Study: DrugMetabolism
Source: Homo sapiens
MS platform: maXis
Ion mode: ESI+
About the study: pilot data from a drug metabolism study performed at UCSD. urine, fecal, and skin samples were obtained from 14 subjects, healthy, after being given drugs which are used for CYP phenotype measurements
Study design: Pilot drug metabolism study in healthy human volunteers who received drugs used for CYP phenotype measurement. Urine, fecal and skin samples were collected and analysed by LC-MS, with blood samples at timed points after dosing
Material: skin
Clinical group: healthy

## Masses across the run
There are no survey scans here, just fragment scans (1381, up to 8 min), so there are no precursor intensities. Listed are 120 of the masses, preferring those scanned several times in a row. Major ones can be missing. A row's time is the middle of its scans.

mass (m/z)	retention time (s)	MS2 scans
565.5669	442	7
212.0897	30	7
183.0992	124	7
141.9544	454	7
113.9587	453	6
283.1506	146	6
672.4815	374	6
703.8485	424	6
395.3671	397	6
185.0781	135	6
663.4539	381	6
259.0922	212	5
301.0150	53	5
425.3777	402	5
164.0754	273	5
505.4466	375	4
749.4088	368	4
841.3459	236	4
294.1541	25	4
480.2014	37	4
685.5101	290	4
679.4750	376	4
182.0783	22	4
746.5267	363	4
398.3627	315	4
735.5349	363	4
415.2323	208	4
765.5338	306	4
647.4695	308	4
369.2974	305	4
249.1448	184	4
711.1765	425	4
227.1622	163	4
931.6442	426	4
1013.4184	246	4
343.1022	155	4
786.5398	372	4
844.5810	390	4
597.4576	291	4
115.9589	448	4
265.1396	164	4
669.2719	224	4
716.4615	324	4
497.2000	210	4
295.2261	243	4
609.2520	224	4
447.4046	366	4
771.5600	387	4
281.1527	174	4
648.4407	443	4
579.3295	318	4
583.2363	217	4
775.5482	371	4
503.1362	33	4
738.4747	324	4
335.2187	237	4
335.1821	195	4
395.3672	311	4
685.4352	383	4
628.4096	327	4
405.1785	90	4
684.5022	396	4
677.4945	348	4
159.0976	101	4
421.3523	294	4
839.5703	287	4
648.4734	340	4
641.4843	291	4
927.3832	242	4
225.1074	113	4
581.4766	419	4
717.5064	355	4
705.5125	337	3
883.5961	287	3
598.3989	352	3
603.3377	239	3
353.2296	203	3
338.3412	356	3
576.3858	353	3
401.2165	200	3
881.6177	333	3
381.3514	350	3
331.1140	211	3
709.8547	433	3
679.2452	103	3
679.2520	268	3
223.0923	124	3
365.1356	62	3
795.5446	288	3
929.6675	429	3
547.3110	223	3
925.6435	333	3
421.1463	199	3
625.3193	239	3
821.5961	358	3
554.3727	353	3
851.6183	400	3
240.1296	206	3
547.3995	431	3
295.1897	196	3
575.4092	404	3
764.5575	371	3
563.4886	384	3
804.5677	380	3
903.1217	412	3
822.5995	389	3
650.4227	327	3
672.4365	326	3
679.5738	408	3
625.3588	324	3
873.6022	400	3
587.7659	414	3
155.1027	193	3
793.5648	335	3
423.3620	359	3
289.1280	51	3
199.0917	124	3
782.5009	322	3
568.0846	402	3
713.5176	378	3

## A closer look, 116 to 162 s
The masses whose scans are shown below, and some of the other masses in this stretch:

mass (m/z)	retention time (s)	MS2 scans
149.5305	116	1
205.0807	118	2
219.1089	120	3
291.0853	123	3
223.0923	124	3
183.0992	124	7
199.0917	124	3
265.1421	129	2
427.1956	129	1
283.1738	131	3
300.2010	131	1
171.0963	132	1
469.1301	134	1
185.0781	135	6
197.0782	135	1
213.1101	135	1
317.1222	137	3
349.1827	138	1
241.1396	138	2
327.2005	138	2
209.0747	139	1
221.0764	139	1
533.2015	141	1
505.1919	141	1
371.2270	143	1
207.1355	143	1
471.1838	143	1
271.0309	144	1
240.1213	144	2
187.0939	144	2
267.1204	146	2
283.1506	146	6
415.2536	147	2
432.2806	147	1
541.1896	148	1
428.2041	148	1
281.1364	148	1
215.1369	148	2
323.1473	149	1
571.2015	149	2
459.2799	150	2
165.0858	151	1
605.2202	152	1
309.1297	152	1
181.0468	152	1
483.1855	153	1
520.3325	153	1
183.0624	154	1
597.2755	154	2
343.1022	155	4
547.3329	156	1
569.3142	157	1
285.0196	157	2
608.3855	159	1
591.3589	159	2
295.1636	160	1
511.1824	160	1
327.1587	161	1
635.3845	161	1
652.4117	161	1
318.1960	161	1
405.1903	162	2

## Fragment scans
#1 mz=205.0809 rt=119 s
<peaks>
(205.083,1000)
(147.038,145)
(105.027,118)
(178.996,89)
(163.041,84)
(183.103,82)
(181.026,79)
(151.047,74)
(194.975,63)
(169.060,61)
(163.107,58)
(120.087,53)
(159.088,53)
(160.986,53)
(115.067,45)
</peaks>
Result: Best ion formula, uncertain: C10H14NaO3+. This scan alone may not settle the call.

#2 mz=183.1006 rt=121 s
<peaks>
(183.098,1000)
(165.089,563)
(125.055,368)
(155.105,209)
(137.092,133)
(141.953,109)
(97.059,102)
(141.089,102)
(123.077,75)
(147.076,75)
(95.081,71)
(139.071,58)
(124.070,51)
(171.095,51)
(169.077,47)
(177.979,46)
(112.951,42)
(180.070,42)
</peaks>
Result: Mass differences fit H2O to 165.089, CO to 155.105, C2H2O to 141.089.

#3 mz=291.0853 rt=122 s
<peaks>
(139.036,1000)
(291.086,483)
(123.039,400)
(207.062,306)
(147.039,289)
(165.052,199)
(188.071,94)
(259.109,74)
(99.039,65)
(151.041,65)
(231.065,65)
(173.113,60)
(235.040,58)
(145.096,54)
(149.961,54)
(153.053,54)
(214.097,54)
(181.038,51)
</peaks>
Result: Composition C15H15O6+; not identified further. This scan alone may not settle the call. Much of the strong signal is not assigned to this ion.

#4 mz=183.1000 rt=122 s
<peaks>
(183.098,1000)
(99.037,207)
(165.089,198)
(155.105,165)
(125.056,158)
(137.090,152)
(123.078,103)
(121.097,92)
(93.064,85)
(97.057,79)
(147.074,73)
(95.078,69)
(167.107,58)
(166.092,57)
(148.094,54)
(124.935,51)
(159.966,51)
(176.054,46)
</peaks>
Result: Mass differences fit H2O to 165.089, CO to 155.105, C2H4O2 to 123.078.

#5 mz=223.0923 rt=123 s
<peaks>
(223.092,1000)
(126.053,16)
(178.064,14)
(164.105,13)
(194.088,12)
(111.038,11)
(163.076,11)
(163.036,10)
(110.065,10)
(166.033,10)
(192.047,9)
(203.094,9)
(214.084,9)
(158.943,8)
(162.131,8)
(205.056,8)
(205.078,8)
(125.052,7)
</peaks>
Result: Best ion formula, uncertain: C10H16NaO4+. This scan alone may not settle the call.

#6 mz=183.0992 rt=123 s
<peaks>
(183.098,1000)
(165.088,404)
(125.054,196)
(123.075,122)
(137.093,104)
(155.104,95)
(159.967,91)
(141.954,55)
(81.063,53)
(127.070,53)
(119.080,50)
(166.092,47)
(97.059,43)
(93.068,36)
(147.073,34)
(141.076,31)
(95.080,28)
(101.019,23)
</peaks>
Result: Mass differences fit H2O to 165.088, CO to 155.104, CH2O2 to 137.093. Formula candidates: C5H15N2O5+, score 0.30.

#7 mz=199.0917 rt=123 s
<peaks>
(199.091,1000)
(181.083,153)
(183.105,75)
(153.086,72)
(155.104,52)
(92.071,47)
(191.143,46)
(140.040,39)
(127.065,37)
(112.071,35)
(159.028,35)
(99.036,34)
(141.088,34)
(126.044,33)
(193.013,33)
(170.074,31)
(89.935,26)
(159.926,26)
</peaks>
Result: Mass differences fit CH2O2 to 153.086. Small ions: 92.071 C3H10NO2+.

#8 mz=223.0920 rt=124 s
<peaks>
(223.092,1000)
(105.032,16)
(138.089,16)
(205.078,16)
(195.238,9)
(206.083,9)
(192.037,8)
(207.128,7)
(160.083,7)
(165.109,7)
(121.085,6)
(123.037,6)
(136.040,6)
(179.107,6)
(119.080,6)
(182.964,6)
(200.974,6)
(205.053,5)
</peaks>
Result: Best ion formula, uncertain: C10H16NaO4+. This scan alone may not settle the call.

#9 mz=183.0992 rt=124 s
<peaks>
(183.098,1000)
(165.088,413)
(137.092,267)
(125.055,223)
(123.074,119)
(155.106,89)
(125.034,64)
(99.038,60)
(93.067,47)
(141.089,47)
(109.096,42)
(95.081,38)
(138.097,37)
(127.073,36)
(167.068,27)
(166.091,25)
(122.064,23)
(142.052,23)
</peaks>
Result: Mass differences fit H2O to 165.088, C2H2O to 141.089. Formula candidates: C8H16NaO3+, score 0.17.

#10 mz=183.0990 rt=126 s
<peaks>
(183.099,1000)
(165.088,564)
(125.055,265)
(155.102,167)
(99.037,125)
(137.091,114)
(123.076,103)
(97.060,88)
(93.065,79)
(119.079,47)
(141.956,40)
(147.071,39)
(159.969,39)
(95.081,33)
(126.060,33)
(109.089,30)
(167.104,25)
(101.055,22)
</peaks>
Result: Best ion formula, uncertain: C10H15O3+.

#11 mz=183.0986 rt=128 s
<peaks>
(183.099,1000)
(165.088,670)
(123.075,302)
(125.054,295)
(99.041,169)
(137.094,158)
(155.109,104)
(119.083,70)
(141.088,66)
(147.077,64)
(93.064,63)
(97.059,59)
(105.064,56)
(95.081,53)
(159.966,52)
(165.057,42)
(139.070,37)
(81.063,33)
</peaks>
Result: Best ion formula, uncertain: C8H16NaO3+. This ion alone may not settle the call.
Peaks:
  99.041 = C3H8NaO2+ (C5H8O lost)
  137.094 = C7H14NaO+ (CH2O2 lost)
  141.088 = C6H14NaO2+ (C2H2O lost)
  165.088 = C8H14NaO2+ (H2O lost)
  183.099 = C8H16NaO3+ (precursor)

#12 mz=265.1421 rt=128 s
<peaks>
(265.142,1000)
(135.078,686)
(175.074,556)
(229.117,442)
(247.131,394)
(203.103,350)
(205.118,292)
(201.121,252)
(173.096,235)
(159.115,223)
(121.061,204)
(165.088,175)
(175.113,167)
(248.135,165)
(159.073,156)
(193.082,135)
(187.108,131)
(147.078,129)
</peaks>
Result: C15H21O4+; most likely C15H20O4 as [M+H]+. No structure assigned. Much of the strong signal is not assigned to this ion.

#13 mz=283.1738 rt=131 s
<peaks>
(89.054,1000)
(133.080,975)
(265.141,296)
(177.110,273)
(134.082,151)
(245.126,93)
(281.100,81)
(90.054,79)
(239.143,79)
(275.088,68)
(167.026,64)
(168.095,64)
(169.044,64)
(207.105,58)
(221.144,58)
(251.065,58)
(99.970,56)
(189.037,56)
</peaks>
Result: Composition C12H27O7+; not identified further. This scan alone may not settle the call. Much of the strong signal is not assigned to this ion.

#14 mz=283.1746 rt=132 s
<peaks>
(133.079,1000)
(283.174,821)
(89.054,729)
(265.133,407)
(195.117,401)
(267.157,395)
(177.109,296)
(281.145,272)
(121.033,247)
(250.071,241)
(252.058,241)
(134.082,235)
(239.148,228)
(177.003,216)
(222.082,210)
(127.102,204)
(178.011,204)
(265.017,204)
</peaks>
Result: Composition C12H27O7+; not identified further. This scan alone may not settle the call.

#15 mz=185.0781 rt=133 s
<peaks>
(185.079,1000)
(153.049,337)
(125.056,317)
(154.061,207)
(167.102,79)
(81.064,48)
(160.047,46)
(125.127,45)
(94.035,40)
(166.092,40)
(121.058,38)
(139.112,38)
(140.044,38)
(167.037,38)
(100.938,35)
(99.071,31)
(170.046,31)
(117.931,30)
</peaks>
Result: Best ion formula, uncertain: C7H14NaO4+. This scan alone may not settle the call.

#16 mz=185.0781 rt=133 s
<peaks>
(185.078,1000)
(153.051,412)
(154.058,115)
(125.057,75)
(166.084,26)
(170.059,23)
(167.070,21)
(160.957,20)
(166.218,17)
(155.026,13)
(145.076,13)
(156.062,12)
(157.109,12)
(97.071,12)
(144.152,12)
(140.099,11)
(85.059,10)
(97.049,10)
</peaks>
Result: Composition C9H13O4+; not identified further.

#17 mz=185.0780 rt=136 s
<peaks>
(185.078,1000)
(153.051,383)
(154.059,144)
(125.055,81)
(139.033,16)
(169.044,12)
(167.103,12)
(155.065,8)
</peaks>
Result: Composition C9H13O4+; not identified further.

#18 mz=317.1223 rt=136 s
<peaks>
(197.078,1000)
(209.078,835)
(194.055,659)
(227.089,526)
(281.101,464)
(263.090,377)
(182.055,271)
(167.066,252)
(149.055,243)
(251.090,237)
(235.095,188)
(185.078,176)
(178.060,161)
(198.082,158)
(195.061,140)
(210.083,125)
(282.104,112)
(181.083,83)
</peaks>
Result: C14H21O8+; most likely C14H20O8 as [M+H]+. No structure assigned.
Peaks:
  197.078 = C10H13O4+
  209.078 = C11H13O4+
  227.089 = C11H15O5+ (C3H6O3 lost)
  235.095 = C13H15O4+
  251.090 = C13H15O5+
  263.090 = C14H15O5+ (3 H2O lost)
  281.101 = C14H17O6+ (2 H2O lost)

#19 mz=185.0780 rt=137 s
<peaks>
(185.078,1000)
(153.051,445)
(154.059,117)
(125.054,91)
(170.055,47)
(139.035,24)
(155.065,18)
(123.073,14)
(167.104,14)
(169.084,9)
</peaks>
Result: Best ion formula, uncertain: C7H14NaO4+.
Peaks:
  139.035 = C5H8NaO3+ (C2H6O lost)
  153.051 = C6H10NaO3+ (CH4O lost)
  185.078 = C7H14NaO4+ (precursor)

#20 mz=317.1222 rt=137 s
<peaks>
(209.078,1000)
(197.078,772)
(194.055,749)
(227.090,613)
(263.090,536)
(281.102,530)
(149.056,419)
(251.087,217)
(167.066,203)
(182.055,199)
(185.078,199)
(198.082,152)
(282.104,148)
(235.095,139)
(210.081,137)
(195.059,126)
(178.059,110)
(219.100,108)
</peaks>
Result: C14H21O8+; most likely C14H20O8 as [M+H]+. No structure assigned.
Peaks:
  197.078 = C10H13O4+
  209.078 = C11H13O4+
  219.100 = C13H15O3+
  227.090 = C11H15O5+ (C3H6O3 lost)
  235.095 = C13H15O4+
  263.090 = C14H15O5+ (3 H2O lost)
  281.102 = C14H17O6+ (2 H2O lost)

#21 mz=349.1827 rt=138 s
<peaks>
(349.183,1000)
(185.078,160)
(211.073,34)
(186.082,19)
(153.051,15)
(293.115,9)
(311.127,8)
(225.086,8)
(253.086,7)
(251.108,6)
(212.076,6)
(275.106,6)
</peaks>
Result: Tentatively heptaethylene glycol, OCCOCCOCCOCCOCCOCCOCCO (C14H30O8, [M+Na]+). This ion alone may not settle the call.
Peaks:
  185.078 = C7H14NaO4+
  349.183 = C14H30NaO8+ (precursor)

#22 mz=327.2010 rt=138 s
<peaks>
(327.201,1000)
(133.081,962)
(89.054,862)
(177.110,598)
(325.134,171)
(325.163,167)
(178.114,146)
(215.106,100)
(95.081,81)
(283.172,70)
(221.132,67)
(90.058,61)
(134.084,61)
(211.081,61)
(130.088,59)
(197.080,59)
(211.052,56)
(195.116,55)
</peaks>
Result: Elutes with scan 21, and the two masses fit one molecule, C14H30O8, as [M+Na]+ there and [M+H]+ here. That would make the ion C14H31O8+.

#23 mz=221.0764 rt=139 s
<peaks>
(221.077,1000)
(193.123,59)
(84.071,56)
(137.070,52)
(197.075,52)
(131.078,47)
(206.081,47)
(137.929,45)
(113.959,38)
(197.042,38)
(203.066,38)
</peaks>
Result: Composition C10H14NaO4+; not identified further. This ion alone may not settle the call.

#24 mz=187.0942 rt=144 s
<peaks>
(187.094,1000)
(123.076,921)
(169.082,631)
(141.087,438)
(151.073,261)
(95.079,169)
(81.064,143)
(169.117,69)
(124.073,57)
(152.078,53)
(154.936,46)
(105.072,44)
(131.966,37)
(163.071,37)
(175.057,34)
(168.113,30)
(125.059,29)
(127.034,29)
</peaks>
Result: Best ion formula, uncertain: C9H15O4+. This scan alone may not settle the call.

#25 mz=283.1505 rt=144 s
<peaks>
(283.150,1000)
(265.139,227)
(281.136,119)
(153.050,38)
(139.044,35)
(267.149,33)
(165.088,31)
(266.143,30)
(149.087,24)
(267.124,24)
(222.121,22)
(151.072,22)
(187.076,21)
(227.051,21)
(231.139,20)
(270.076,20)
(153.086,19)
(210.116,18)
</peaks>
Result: Best ion formula, uncertain: C15H23O5+. This scan alone may not settle the call.

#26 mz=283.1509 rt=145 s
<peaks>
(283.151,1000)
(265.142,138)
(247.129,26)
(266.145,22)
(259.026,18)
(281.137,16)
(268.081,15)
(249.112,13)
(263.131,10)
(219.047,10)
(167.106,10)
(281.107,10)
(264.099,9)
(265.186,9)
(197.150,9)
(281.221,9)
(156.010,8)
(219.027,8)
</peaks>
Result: Best ion formula, uncertain: C15H23O5+. This scan alone may not settle the call.
Structure candidates for C15H22O5 [M+H]+, most likely first:
  artemisinin, CC1CCC2C(C)C(=O)OC3OC4(C)CCC1C32OO4 (0.11)
  11-O-debenzoyltashironin, CC1CCC2(O)C13CC(=O)C1(C)C(O)(OCC21C)C3O (0.05)
  C=C1C(O)OC2OC3(C)CCC4C(C)CCC1C24OO3 (0.04)
  not listed (0.80)
Peaks:
  167.106 = C10H15O2+
  249.112 = C14H17O4+
  265.142 = C15H21O4+ (H2O lost)
  283.151 = C15H23O5+ (precursor)

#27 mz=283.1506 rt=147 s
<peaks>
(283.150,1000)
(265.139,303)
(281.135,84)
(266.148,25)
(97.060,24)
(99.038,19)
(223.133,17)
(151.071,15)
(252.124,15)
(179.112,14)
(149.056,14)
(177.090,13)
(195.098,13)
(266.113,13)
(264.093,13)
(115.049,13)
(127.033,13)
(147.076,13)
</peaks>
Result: Best ion formula, uncertain: C15H23O5+. This scan alone may not settle the call.

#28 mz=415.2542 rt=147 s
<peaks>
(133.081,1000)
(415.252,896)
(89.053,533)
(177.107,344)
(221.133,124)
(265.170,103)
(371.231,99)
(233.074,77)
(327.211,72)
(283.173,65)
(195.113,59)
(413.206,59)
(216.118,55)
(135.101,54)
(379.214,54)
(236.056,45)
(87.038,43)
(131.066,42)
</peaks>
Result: Best ion formula, uncertain: C18H39O10+. Much of the strong signal is not assigned to this ion.

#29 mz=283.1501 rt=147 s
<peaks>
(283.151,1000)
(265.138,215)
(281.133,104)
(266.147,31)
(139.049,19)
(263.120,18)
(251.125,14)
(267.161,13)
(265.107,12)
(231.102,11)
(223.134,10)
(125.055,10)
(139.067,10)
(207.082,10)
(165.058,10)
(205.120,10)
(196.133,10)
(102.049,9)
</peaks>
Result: Best ion formula, uncertain: C13H24NaO5+. This scan alone may not settle the call.
Peaks:
  223.134 = C13H19O3+
  251.125 = C12H20NaO4+ (CH4O lost)
  265.138 = C13H22NaO4+ (H2O lost)
  283.151 = C13H24NaO5+ (precursor)

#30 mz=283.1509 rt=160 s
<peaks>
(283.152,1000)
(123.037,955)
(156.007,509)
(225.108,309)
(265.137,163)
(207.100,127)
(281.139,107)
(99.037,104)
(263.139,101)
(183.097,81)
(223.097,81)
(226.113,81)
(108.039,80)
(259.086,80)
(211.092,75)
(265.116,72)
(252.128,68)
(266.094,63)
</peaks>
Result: Best ion formula, uncertain: C15H23O5+. This scan alone may not settle the call. Much of the strong signal is not assigned to this ion.

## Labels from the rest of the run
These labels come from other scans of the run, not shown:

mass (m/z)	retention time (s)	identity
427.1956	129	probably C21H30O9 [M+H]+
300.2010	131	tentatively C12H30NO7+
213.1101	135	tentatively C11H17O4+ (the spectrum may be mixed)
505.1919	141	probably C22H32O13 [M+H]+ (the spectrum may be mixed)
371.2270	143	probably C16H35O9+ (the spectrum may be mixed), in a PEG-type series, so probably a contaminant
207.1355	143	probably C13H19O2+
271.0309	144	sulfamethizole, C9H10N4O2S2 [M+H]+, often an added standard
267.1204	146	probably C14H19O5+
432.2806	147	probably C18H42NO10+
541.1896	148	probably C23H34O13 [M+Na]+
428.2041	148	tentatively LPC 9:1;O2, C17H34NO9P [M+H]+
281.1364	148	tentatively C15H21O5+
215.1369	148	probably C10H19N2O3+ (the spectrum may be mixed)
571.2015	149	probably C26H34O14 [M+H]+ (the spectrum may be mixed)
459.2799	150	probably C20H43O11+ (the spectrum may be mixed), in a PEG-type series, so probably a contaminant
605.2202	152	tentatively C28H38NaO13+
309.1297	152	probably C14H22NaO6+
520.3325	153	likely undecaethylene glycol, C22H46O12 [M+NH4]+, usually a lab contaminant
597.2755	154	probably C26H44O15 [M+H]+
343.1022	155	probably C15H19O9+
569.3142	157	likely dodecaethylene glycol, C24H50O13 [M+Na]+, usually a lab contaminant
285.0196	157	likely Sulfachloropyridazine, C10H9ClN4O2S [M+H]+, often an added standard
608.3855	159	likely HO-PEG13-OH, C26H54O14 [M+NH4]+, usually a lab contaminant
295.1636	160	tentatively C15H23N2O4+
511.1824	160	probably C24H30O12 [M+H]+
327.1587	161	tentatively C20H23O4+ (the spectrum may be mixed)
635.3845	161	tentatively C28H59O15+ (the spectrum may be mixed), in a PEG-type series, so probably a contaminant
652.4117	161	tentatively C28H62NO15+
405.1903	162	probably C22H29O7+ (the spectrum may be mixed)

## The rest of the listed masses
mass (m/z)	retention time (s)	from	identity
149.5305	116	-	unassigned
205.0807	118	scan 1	tentatively C10H14NaO3+
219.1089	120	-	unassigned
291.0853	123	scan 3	probably C15H15O6+ (the spectrum may be mixed)
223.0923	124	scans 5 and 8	tentatively C10H16NaO4+
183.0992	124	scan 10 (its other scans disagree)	tentatively C10H15O3+
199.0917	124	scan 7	unassigned
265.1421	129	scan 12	probably C15H20O4 [M+H]+ (the spectrum may be mixed)
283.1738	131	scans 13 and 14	probably C12H27O7+ (the spectrum may be mixed), in a PEG-type series, so probably a contaminant
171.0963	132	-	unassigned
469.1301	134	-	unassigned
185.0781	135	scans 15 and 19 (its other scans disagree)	tentatively C7H14NaO4+
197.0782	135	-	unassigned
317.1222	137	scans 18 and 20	probably C14H20O8 [M+H]+
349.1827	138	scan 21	tentatively heptaethylene glycol, C14H30O8 [M+Na]+, usually a lab contaminant
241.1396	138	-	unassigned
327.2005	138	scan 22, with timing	probably [M+H]+ of the molecule that gives 349.1827 (tentatively heptaethylene glycol), usually a lab contaminant
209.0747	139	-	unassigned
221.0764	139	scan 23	probably C10H14NaO4+
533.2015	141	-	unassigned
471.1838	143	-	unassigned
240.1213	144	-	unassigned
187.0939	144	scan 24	tentatively C9H15O4+
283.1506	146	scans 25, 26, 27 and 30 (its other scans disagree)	tentatively C15H23O5+
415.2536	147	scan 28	tentatively C18H39O10+ (the spectrum may be mixed), in a PEG-type series, so probably a contaminant
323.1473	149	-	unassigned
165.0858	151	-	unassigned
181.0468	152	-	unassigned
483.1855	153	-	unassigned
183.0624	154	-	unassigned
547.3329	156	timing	probably [M+H]+ of the molecule that gives 569.3142 (likely dodecaethylene glycol), usually a lab contaminant
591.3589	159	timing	probably [M+H]+ of the molecule that gives 608.3855 (likely HO-PEG13-OH), usually a lab contaminant
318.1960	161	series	probably an ethoxylated polymer, in a series with steps of C2H4O

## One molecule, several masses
- At 138 s, 2 masses probably come from one molecule, tentatively heptaethylene glycol (C14H30O8), usually a lab contaminant: 349.1827 [M+Na]+ and 327.2005 [M+H]+.
- At 157 s, 2 masses probably come from one molecule, likely dodecaethylene glycol (C24H50O13), usually a lab contaminant: 569.3142 [M+Na]+ and 547.3329 [M+H]+.
- At 159 s, 2 masses probably come from one molecule, likely HO-PEG13-OH (C26H54O14), usually a lab contaminant: 608.3855 [M+NH4]+ and 591.3589 [M+H]+.